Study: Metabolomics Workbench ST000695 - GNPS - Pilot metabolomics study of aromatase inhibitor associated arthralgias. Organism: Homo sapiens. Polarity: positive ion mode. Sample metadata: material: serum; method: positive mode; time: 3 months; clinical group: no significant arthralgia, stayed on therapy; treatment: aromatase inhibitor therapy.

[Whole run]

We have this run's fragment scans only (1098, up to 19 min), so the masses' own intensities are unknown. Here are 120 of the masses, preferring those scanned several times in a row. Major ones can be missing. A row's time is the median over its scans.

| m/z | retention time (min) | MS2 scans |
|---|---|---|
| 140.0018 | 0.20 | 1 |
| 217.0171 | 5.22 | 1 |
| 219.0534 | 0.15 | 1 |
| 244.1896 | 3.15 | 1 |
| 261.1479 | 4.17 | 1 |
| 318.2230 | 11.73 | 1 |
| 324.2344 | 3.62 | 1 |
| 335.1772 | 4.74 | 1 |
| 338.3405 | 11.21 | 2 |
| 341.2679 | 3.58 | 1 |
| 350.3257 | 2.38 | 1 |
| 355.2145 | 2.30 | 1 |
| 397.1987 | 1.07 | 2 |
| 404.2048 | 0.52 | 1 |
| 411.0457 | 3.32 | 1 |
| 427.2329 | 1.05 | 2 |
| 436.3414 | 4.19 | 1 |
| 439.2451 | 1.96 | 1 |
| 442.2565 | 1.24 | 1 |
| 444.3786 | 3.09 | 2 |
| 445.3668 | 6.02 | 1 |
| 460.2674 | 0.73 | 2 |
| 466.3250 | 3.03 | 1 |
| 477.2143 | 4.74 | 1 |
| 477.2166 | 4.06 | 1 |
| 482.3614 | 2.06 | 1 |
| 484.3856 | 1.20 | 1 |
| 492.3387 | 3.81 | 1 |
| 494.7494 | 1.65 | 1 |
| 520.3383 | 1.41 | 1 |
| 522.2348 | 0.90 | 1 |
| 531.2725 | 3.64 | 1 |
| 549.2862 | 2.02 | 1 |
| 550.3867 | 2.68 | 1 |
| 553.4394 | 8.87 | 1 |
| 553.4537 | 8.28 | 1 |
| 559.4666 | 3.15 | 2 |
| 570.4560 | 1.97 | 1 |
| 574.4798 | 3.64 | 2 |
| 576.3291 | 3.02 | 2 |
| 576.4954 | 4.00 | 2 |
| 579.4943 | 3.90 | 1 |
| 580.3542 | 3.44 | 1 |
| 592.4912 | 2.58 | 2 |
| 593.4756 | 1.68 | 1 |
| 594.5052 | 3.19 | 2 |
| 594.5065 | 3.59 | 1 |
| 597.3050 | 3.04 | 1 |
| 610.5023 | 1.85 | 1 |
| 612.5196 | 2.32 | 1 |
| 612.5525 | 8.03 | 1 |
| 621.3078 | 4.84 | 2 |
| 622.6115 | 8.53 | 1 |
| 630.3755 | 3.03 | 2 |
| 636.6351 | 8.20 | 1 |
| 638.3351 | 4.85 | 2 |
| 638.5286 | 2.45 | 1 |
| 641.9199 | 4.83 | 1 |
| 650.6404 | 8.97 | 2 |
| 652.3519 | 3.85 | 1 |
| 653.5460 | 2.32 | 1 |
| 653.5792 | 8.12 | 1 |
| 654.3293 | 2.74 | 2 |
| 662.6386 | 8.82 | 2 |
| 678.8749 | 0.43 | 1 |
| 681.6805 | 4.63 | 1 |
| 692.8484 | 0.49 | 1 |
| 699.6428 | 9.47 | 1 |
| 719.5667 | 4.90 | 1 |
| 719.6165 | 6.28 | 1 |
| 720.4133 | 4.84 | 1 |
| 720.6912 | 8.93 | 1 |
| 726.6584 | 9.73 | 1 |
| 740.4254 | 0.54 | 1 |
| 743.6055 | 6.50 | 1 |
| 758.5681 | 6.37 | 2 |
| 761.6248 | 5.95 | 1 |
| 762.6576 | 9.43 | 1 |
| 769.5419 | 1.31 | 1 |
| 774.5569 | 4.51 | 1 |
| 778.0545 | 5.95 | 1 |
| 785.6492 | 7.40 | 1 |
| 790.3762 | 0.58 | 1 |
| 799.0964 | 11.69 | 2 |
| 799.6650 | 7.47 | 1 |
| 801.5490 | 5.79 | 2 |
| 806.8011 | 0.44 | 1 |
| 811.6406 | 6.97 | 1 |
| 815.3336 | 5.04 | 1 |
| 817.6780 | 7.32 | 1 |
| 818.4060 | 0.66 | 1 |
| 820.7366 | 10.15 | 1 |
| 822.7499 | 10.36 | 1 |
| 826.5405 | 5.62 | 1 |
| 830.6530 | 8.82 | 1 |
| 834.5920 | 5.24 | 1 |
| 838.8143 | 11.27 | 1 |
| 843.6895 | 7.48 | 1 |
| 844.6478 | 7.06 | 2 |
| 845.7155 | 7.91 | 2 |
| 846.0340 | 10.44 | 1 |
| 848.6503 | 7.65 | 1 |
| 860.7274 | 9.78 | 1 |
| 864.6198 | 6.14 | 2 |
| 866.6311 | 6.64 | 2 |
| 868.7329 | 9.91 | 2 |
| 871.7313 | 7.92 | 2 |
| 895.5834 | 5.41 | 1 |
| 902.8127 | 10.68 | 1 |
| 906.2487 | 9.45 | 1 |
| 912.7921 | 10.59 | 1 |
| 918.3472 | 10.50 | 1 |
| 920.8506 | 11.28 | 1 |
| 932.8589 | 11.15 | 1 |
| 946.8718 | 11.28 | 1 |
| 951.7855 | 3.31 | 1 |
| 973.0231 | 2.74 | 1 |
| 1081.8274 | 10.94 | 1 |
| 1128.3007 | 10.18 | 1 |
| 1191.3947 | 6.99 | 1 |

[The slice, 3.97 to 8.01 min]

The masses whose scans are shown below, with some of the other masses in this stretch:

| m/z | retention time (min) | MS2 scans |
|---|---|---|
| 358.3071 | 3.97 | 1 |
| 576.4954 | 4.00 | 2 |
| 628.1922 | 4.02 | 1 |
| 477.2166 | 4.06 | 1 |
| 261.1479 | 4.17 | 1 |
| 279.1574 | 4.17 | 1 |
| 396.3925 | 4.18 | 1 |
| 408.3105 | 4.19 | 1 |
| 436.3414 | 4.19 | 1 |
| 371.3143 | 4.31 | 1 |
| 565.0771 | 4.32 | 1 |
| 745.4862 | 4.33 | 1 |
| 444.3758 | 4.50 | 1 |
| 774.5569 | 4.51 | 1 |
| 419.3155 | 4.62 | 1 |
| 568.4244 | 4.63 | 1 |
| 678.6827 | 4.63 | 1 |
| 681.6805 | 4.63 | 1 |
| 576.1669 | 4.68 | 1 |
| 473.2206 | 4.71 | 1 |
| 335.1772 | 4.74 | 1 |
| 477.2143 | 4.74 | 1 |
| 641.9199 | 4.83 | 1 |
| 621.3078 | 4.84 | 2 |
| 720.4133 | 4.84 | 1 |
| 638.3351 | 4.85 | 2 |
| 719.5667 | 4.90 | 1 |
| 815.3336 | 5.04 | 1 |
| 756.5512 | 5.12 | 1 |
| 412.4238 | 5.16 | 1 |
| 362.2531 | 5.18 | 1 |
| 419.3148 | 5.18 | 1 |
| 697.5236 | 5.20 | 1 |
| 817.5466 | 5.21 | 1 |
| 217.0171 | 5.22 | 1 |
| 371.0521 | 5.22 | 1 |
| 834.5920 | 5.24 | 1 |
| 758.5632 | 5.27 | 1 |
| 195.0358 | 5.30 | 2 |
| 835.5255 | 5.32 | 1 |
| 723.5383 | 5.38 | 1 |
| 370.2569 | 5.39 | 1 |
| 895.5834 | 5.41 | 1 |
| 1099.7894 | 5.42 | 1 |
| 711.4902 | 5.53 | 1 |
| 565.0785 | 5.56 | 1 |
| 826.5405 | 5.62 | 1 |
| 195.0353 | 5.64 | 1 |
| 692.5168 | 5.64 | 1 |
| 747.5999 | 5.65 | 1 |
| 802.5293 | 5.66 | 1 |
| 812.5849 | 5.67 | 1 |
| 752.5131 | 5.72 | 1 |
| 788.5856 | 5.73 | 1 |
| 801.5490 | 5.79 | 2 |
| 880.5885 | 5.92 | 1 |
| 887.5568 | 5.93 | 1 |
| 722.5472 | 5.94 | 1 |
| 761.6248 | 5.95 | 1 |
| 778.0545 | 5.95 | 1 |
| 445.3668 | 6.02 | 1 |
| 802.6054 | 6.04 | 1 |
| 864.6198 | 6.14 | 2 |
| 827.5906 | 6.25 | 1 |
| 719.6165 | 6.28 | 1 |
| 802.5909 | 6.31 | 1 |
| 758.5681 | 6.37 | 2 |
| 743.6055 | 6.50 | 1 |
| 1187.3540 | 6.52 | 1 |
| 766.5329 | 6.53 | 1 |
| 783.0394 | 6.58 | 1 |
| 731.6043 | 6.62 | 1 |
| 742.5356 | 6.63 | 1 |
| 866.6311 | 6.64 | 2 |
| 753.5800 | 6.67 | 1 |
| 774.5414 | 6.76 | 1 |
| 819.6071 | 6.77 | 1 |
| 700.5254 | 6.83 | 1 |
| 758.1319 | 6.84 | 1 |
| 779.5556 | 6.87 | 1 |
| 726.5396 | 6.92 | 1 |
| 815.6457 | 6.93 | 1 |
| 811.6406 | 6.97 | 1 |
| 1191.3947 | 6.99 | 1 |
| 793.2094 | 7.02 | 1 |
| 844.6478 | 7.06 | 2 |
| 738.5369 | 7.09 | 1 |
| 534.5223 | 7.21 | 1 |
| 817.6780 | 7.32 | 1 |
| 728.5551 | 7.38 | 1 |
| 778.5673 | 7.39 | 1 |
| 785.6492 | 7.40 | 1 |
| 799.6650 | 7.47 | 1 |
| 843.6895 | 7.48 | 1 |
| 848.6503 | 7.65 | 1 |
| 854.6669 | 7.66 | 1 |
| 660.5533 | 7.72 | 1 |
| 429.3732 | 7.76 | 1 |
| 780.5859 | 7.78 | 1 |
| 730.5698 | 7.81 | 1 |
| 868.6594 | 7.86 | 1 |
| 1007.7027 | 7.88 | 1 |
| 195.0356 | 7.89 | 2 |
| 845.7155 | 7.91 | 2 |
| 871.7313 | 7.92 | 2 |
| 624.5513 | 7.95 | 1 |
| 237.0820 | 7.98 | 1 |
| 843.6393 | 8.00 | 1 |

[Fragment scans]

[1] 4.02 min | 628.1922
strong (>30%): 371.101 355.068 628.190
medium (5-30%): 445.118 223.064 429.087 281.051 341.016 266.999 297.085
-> Tentative formulas, best first: C30H34N3O10S+ 0.11. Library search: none.

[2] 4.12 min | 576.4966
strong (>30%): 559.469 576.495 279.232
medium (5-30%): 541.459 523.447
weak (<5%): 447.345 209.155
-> Likely formula C36H62O4 ([M+NH4]+, ion C36H66NO4+).

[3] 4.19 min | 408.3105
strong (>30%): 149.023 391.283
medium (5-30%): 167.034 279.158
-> Likely formula C24H38O4 ([M+NH4]+, ion C24H42NO4+). Confidence 0.96. Class: Benzene and substituted derivatives.
Possible structures for C24H38O4 [M+NH4]+ (probability): Bis(2-ethylhexyl) terephthalate, CCCCC(CC)COC(=O)c1ccc(C(=O)OCC(CC)CCCC)cc1, p=0.43; bis(2-ethylhexyl) benzene-1,3-dicarboxylate, CCCCC(CC)COC(=O)c1cccc(C(=O)OCC(CC)CCCC)c1, p=0.05; not listed, p=0.52
Peak formulas, by exact mass: 391.283 C24H39O4+ (loss of NH3); 279.158 C16H23O4+; 167.034 C8H7O4+; 149.023 C8H5O3+

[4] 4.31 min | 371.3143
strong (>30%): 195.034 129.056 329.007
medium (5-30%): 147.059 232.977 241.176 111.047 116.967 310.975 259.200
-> Formula: undetermined. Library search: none.

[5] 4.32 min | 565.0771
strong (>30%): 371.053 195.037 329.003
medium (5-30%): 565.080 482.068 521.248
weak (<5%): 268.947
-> Tentative formulas, best first: C16H27N2O16P2+ 0.13. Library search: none.

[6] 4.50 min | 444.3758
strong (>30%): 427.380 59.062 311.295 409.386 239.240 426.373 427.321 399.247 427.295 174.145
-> Formula: undetermined. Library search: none.

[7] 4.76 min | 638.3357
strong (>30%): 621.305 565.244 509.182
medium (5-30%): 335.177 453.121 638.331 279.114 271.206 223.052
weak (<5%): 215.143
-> Ion formula probably C33H54NO7P2+.

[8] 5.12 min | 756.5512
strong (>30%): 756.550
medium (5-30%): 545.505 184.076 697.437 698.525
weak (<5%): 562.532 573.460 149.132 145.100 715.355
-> Ion formula probably C42H79NO8P+. Confidence 0.80. Class: Glycerophospholipids.
Peak formulas, by exact mass: 756.550 C42H79NO8P+ (precursor); 698.525 C40H75O7P+•; 545.505 C33H70O3P+; 184.076 C12H10NO+; 149.132 C11H17+

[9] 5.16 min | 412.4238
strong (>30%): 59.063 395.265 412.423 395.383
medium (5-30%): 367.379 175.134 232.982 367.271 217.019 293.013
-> Formula: undetermined. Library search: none.

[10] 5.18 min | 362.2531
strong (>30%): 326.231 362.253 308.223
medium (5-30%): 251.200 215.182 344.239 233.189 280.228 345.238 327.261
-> Likely formula C18H35NO6 ([M+H]+, ion C18H36NO6+). This scan alone may not settle the call. Confidence 0.86.
Possible structures for C18H35NO6 [M+H]+ (probability): O=C(O)CNC(=O)CCCCCCCC(O)C(O)CCCCCCO (in silico), p=0.14; not listed, p=0.86
Peak formulas, by exact mass: 362.253 C18H36NO6+ (precursor); 326.231 C18H32NO4+ (loss of 2 H2O); 308.223 C18H30NO3+ (loss of 3 H2O); 280.228 C17H30NO2+; 251.200 C16H27O2+

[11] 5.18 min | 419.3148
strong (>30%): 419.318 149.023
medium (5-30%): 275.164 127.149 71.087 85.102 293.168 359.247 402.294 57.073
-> Small ions: 127.149 C9H19+. Tentative formulas, best first: C26H43O4+ 0.38. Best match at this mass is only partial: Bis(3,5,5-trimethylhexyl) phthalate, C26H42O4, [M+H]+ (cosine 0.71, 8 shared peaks).

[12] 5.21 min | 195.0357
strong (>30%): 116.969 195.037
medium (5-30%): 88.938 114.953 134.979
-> Likely inorganic or metal-containing ion. Confidence 0.80.

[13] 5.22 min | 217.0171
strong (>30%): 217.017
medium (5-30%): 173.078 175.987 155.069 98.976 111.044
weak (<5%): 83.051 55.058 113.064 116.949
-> Likely inorganic or metal-containing ion. This scan alone may not settle the call. Confidence 0.74.

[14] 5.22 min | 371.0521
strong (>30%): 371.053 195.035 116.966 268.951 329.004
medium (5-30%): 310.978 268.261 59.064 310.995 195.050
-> Likely metal adduct ion. This scan alone may not settle the call. Confidence 0.76.

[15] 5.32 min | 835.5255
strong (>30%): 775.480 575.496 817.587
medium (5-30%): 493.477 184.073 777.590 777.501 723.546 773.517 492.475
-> Ion formula probably C43H80O13P+. This ion alone may not settle the call. Confidence 0.64.
Peak formulas, by exact mass: 775.480 C40H72O12P+ (loss of C3H8O); 723.546 C42H75O9+; 493.477 C36H61+

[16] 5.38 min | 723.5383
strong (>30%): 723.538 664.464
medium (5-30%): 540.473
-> Ion formula C39H77N2NaO6P+; adduct and structure open.

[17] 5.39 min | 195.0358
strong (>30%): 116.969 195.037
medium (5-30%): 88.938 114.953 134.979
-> Likely inorganic or metal-containing ion. Confidence 0.80.

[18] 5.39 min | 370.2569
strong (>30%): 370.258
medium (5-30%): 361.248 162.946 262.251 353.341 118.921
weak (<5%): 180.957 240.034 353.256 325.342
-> Formula: undetermined. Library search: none.

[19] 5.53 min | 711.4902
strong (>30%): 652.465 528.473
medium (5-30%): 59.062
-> Ion formula probably C42H67N2O7+. This ion alone may not settle the call.

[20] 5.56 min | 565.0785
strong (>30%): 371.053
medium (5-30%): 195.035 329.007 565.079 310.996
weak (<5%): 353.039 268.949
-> Tentative formulas, best first: C27H22N2O8PS+ 0.10. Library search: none.

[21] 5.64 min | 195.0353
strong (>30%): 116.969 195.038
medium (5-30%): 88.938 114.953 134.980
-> Likely inorganic or metal-containing ion. Confidence 0.80.

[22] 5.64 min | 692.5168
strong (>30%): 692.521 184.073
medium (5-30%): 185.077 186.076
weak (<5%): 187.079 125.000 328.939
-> [M+H]+ of PC 29:0, C37H74NO8P (rule-based lipid annotation).
Peak formulas, by exact mass: 692.521 C37H75NO8P+ (precursor); 184.073 C5H15NO4P+; 125.000 C2H6O4P+

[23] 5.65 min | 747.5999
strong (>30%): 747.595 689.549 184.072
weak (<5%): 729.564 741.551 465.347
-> Tentative formulas, best first: C41H84N2O7P+ 0.09. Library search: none.

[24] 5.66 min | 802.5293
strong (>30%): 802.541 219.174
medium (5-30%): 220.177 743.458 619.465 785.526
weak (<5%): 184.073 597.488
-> Likely formula C44H78NO8P ([M+Na]+, ion C44H78NNaO8P+). Confidence 0.79. Class: Glycerophospholipids.
Peak formulas, by exact mass: 802.541 C44H78NNaO8P+ (precursor); 219.174 C15H23O+

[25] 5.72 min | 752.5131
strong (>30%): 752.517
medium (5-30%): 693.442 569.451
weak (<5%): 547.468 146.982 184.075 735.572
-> Ion formula C40H76NNaO8P+; adduct and structure open. Confidence 0.98. Class: Glycerophospholipids.
Peak formulas, by exact mass: 752.517 C40H76NNaO8P+ (precursor); 547.468 C33H64NaO4+; 184.075 C12H10NO+; 146.982 C2H5NaO4P+

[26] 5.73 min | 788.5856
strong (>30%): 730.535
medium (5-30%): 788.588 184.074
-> Ion formula probably C42H83N3O8P+. Confidence 0.58.
Possible structures for C42H82N3O8P [M+H]+ (probability): CCCCCCCCCCCCCCCC(=O)OCC(COP(=O)([O-])OCC[N+](C)(C)C)OC(=O)CCCCCCCCCCCCC1(CCCC)N=N1, p=0.14; CCCCCCCCCCCCCCCCCC(=O)OCC(COP(=O)([O-])OCC[N+](C)(C)C)OC(=O)CCCCCCCCCCC1(CCCC)N=N1, p=0.05; CCCCCCCCCCCCCCCCCC(=O)OCC(COP(=O)([O-])OCC[N+](C)(C)C)OC(=O)CCCCC1(CCCCCCCCCC)N=N1, p=0.03; not listed, p=0.78
Peak formulas, by exact mass: 788.588 C42H83N3O8P+ (precursor); 730.535 C40H77NO8P+ (loss of C2H6N2); 184.074 C5H15NO4P+

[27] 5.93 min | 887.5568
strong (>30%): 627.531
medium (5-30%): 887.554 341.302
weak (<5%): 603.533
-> A weak lead: PI 38:4, C47H83O13P, [M+H]+. Confidence 0.64.
Peak formulas, by exact mass: 603.533 C39H71O4+

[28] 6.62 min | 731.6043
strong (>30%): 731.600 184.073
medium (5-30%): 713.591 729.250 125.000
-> [M+H]+ of SM 36:1;O2, C41H83N2O6P (rule-based lipid annotation).
Peak formulas, by exact mass: 731.600 C41H84N2O6P+ (precursor); 184.073 C5H15NO4P+; 125.000 C2H6O4P+

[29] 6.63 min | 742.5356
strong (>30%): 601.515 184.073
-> Ion formula C41H77NO8P+; adduct and structure open. Confidence 0.98. Class: Glycerophospholipids.
Peak formulas, by exact mass: 184.073 C5H15NO4P+

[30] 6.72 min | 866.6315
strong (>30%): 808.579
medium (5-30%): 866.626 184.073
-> Ion formula probably C42H92NO16+. This ion alone may not settle the call.

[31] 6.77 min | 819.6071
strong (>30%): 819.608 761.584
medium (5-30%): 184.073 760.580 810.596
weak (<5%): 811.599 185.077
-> Likely the lipid PC O-40:7 (C48H84NO7P, [M+H]+). The selected precursor is its M+1 isotope peak. Confidence 0.90.

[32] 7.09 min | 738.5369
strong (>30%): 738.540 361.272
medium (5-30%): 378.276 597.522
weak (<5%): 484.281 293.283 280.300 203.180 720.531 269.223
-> Ion formula C42H77NO7P+; adduct and structure open.

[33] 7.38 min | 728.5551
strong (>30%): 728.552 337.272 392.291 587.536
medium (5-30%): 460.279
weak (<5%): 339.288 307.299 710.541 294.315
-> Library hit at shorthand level: PE O-36:3 | C41H78NO7P | [M+H]+. Class: ether phosphatidylethanolamine.
Peak formulas, by exact mass: 728.552 C41H79NO7P+ (precursor); 392.291 C20H43NO4P+; 339.288 C21H39O3+; 337.272 C21H37O3+; 294.315 C20H40N+

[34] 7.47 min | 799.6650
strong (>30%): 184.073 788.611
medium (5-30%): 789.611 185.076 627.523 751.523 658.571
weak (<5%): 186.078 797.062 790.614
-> sphingomyelin; SM 41:2;O2; C46H91N2O6P; [M+H]+. Sum composition; the individual chains are not resolved.
Peak formulas, by exact mass: 627.523 C36H72N2O4P+; 184.073 C5H15NO4P+

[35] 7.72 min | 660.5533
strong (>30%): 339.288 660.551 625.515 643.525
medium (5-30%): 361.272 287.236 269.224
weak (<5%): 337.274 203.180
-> Ion C39H75NNaO5+; neutral C39H75NO5, RDBE 3; structure open.
Peak formulas, by exact mass: 660.551 C39H75NNaO5+ (precursor); 643.525 C39H72NaO5+ (loss of NH3); 361.272 C21H38NaO3+; 337.274 C21H37O3+; 203.180 C15H23+

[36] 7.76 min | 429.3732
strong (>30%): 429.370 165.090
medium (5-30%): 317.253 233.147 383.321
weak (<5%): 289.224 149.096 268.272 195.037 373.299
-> Ion formula probably C29H49O2+. Confidence 0.90. Class: Prenol lipids. This scan alone may not settle the call.
Possible structures for C29H48O2 [M+H]+ (probability): Cc1c(C)c2c(c(C)c1O)CCC(C)(C=CCC(C)CCCC(C)CCCC(C)C)O2, p=0.21; not listed, p=0.79
Peak formulas, by exact mass: 429.370 C29H49O2+ (precursor); 165.090 C10H13O2+; 149.096 C10H13O+

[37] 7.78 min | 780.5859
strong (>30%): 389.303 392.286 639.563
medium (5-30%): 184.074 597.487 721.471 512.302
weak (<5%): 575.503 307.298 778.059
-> Ion formula C45H83NO7P+; adduct and structure open. Confidence 1.00. Class: Glycerophospholipids.
Peak formulas, by exact mass: 184.074 C5H15NO4P+

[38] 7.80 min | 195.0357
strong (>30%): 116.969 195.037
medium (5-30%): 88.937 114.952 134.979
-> Likely inorganic or metal-containing ion. Confidence 0.80.

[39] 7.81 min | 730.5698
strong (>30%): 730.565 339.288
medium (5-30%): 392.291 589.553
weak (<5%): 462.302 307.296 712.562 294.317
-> [M+H]+ of C41H80NO7P. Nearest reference: PE O-36:2; the fit is partial. Only the total of carbons and double bonds is known. Class: ether phosphatidylethanolamine.
Peak formulas, by exact mass: 712.562 C41H79NO6P+ (loss of H2O); 589.553 C39H73O3+; 392.291 C20H43NO4P+; 339.288 C21H39O3+; 294.317 C20H40N+

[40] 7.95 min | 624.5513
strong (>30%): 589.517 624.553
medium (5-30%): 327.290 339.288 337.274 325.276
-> Lipid: DG 35:2 (C38H70O5, [M+NH4]+). Only the total of carbons and double bonds is known.
Peak formulas, by exact mass: 624.553 C38H74NO5+ (precursor); 589.517 C38H69O4+ (loss of H2O + NH3); 337.274 C21H37O3+; 327.290 C20H39O3+; 325.276 C20H37O3+

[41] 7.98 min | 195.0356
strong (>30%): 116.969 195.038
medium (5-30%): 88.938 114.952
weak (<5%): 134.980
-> Likely inorganic or metal-containing ion. Confidence 0.80.

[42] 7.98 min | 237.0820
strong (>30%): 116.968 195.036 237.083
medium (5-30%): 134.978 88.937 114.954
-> Likely inorganic or metal-containing ion. Confidence 0.93.

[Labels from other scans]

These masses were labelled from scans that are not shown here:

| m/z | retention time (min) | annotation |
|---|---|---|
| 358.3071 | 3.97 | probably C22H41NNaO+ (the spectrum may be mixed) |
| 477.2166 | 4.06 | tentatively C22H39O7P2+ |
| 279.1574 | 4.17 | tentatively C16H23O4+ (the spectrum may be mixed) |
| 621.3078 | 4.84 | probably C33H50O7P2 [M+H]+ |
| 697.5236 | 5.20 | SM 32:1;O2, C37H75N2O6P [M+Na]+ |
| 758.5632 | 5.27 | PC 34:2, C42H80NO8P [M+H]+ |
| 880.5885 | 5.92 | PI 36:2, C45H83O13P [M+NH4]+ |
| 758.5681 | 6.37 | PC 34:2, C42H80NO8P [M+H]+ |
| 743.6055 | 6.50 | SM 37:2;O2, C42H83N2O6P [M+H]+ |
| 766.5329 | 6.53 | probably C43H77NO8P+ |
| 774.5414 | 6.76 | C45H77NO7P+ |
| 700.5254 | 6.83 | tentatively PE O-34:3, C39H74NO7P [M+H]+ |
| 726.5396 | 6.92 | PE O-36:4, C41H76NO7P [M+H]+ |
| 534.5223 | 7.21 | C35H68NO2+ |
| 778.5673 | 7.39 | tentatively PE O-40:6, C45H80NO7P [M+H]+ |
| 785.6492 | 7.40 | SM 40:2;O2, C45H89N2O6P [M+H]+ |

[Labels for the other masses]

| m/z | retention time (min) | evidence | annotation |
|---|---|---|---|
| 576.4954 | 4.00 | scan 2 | probably C36H62O4 [M+NH4]+ |
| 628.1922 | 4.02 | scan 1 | unknown |
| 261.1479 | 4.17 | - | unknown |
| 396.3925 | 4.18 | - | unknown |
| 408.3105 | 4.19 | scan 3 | probably C24H38O4 [M+NH4]+ |
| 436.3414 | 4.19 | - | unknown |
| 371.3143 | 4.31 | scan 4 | unknown |
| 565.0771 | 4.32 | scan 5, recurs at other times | unknown (perhaps background, or a peak's tail) |
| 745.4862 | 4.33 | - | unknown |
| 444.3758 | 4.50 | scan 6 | unknown |
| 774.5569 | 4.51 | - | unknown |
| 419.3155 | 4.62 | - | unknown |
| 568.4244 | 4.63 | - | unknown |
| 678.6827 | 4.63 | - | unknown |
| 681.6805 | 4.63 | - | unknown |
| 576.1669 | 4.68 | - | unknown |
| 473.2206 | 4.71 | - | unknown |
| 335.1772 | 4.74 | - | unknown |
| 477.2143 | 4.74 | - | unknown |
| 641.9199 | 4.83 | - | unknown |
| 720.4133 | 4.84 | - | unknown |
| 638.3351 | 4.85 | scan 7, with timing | probably [M+NH4]+ of the molecule that gives 621.3078 (C33H50O7P2) |
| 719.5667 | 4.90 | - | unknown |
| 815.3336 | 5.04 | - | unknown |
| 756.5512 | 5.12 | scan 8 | tentatively C42H79NO8P+ |
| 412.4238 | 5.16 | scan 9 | unknown |
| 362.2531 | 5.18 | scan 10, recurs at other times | probably C18H35NO6 [M+H]+ (perhaps background, or a peak's tail) |
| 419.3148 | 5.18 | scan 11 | unknown |
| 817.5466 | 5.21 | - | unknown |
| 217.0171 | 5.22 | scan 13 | probably an inorganic or metal-containing ion |
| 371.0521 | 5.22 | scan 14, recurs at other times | probably a metal adduct ion (perhaps background, or a peak's tail) |
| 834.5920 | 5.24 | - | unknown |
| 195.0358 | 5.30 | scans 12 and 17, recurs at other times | probably an inorganic or metal-containing ion (perhaps background, or a peak's tail) |
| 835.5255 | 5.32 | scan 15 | tentatively C43H80O13P+ |
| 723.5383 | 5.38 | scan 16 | probably C39H77N2NaO6P+ |
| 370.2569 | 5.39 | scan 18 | unknown |
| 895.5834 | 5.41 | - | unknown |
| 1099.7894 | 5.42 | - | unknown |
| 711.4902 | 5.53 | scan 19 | tentatively C42H67N2O7+ |
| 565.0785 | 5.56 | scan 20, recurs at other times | unknown (perhaps background, or a peak's tail) |
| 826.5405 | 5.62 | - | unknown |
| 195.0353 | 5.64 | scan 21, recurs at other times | probably an inorganic or metal-containing ion (perhaps background, or a peak's tail) |
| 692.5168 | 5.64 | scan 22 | PC 29:0, C37H74NO8P [M+H]+ |
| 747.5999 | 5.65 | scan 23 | unknown |
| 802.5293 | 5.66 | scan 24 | probably C44H78NO8P [M+Na]+ |
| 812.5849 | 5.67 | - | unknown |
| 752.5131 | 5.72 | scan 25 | C40H76NNaO8P+ |
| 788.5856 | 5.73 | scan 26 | tentatively C42H83N3O8P+ |
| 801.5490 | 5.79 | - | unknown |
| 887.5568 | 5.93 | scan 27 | tentatively PI 38:4, C47H83O13P [M+H]+ |
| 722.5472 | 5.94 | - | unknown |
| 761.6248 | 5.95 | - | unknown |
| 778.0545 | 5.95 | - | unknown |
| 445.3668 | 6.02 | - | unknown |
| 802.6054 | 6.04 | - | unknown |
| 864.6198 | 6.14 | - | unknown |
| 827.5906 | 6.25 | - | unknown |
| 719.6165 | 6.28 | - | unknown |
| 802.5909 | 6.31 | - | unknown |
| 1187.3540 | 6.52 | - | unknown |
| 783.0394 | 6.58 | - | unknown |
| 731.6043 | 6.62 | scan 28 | SM 36:1;O2, C41H83N2O6P [M+H]+ |
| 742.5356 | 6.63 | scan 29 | C41H77NO8P+ |
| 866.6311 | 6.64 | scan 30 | tentatively C42H92NO16+ |
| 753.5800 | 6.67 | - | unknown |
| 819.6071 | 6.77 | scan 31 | perhaps an isotope peak of C48H85NO7P+ |
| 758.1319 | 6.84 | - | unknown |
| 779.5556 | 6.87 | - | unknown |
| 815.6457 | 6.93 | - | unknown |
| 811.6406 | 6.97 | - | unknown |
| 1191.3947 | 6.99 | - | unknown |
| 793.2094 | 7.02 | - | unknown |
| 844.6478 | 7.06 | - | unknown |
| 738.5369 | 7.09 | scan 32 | probably C42H77NO7P+ |
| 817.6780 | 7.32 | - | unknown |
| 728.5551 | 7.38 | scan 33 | putatively PE O-36:3, C41H78NO7P [M+H]+ |
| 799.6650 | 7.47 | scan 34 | SM 41:2;O2, C46H91N2O6P [M+H]+ |
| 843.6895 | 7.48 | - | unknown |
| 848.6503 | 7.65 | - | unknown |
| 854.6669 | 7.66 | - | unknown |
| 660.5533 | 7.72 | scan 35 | C39H75NNaO5+ |
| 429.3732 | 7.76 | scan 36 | tentatively C29H49O2+ |
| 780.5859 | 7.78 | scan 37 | C45H83NO7P+ |
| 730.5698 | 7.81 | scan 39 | tentatively PE O-36:2 or an isomer, C41H80NO7P [M+H]+ |
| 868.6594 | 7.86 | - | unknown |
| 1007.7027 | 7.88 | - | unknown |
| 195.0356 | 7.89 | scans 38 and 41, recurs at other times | probably an inorganic or metal-containing ion (perhaps background, or a peak's tail) |
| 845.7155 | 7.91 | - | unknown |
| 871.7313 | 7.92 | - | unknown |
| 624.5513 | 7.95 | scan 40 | DG 35:2, C38H70O5 [M+NH4]+ |
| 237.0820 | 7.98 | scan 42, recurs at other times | probably an inorganic or metal-containing ion (perhaps background, or a peak's tail) |
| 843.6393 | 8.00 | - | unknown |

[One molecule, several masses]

- At 4.84 min, 2 masses probably come from one molecule, C33H50O7P2: 621.3078 [M+H]+ and 638.3351 [M+NH4]+.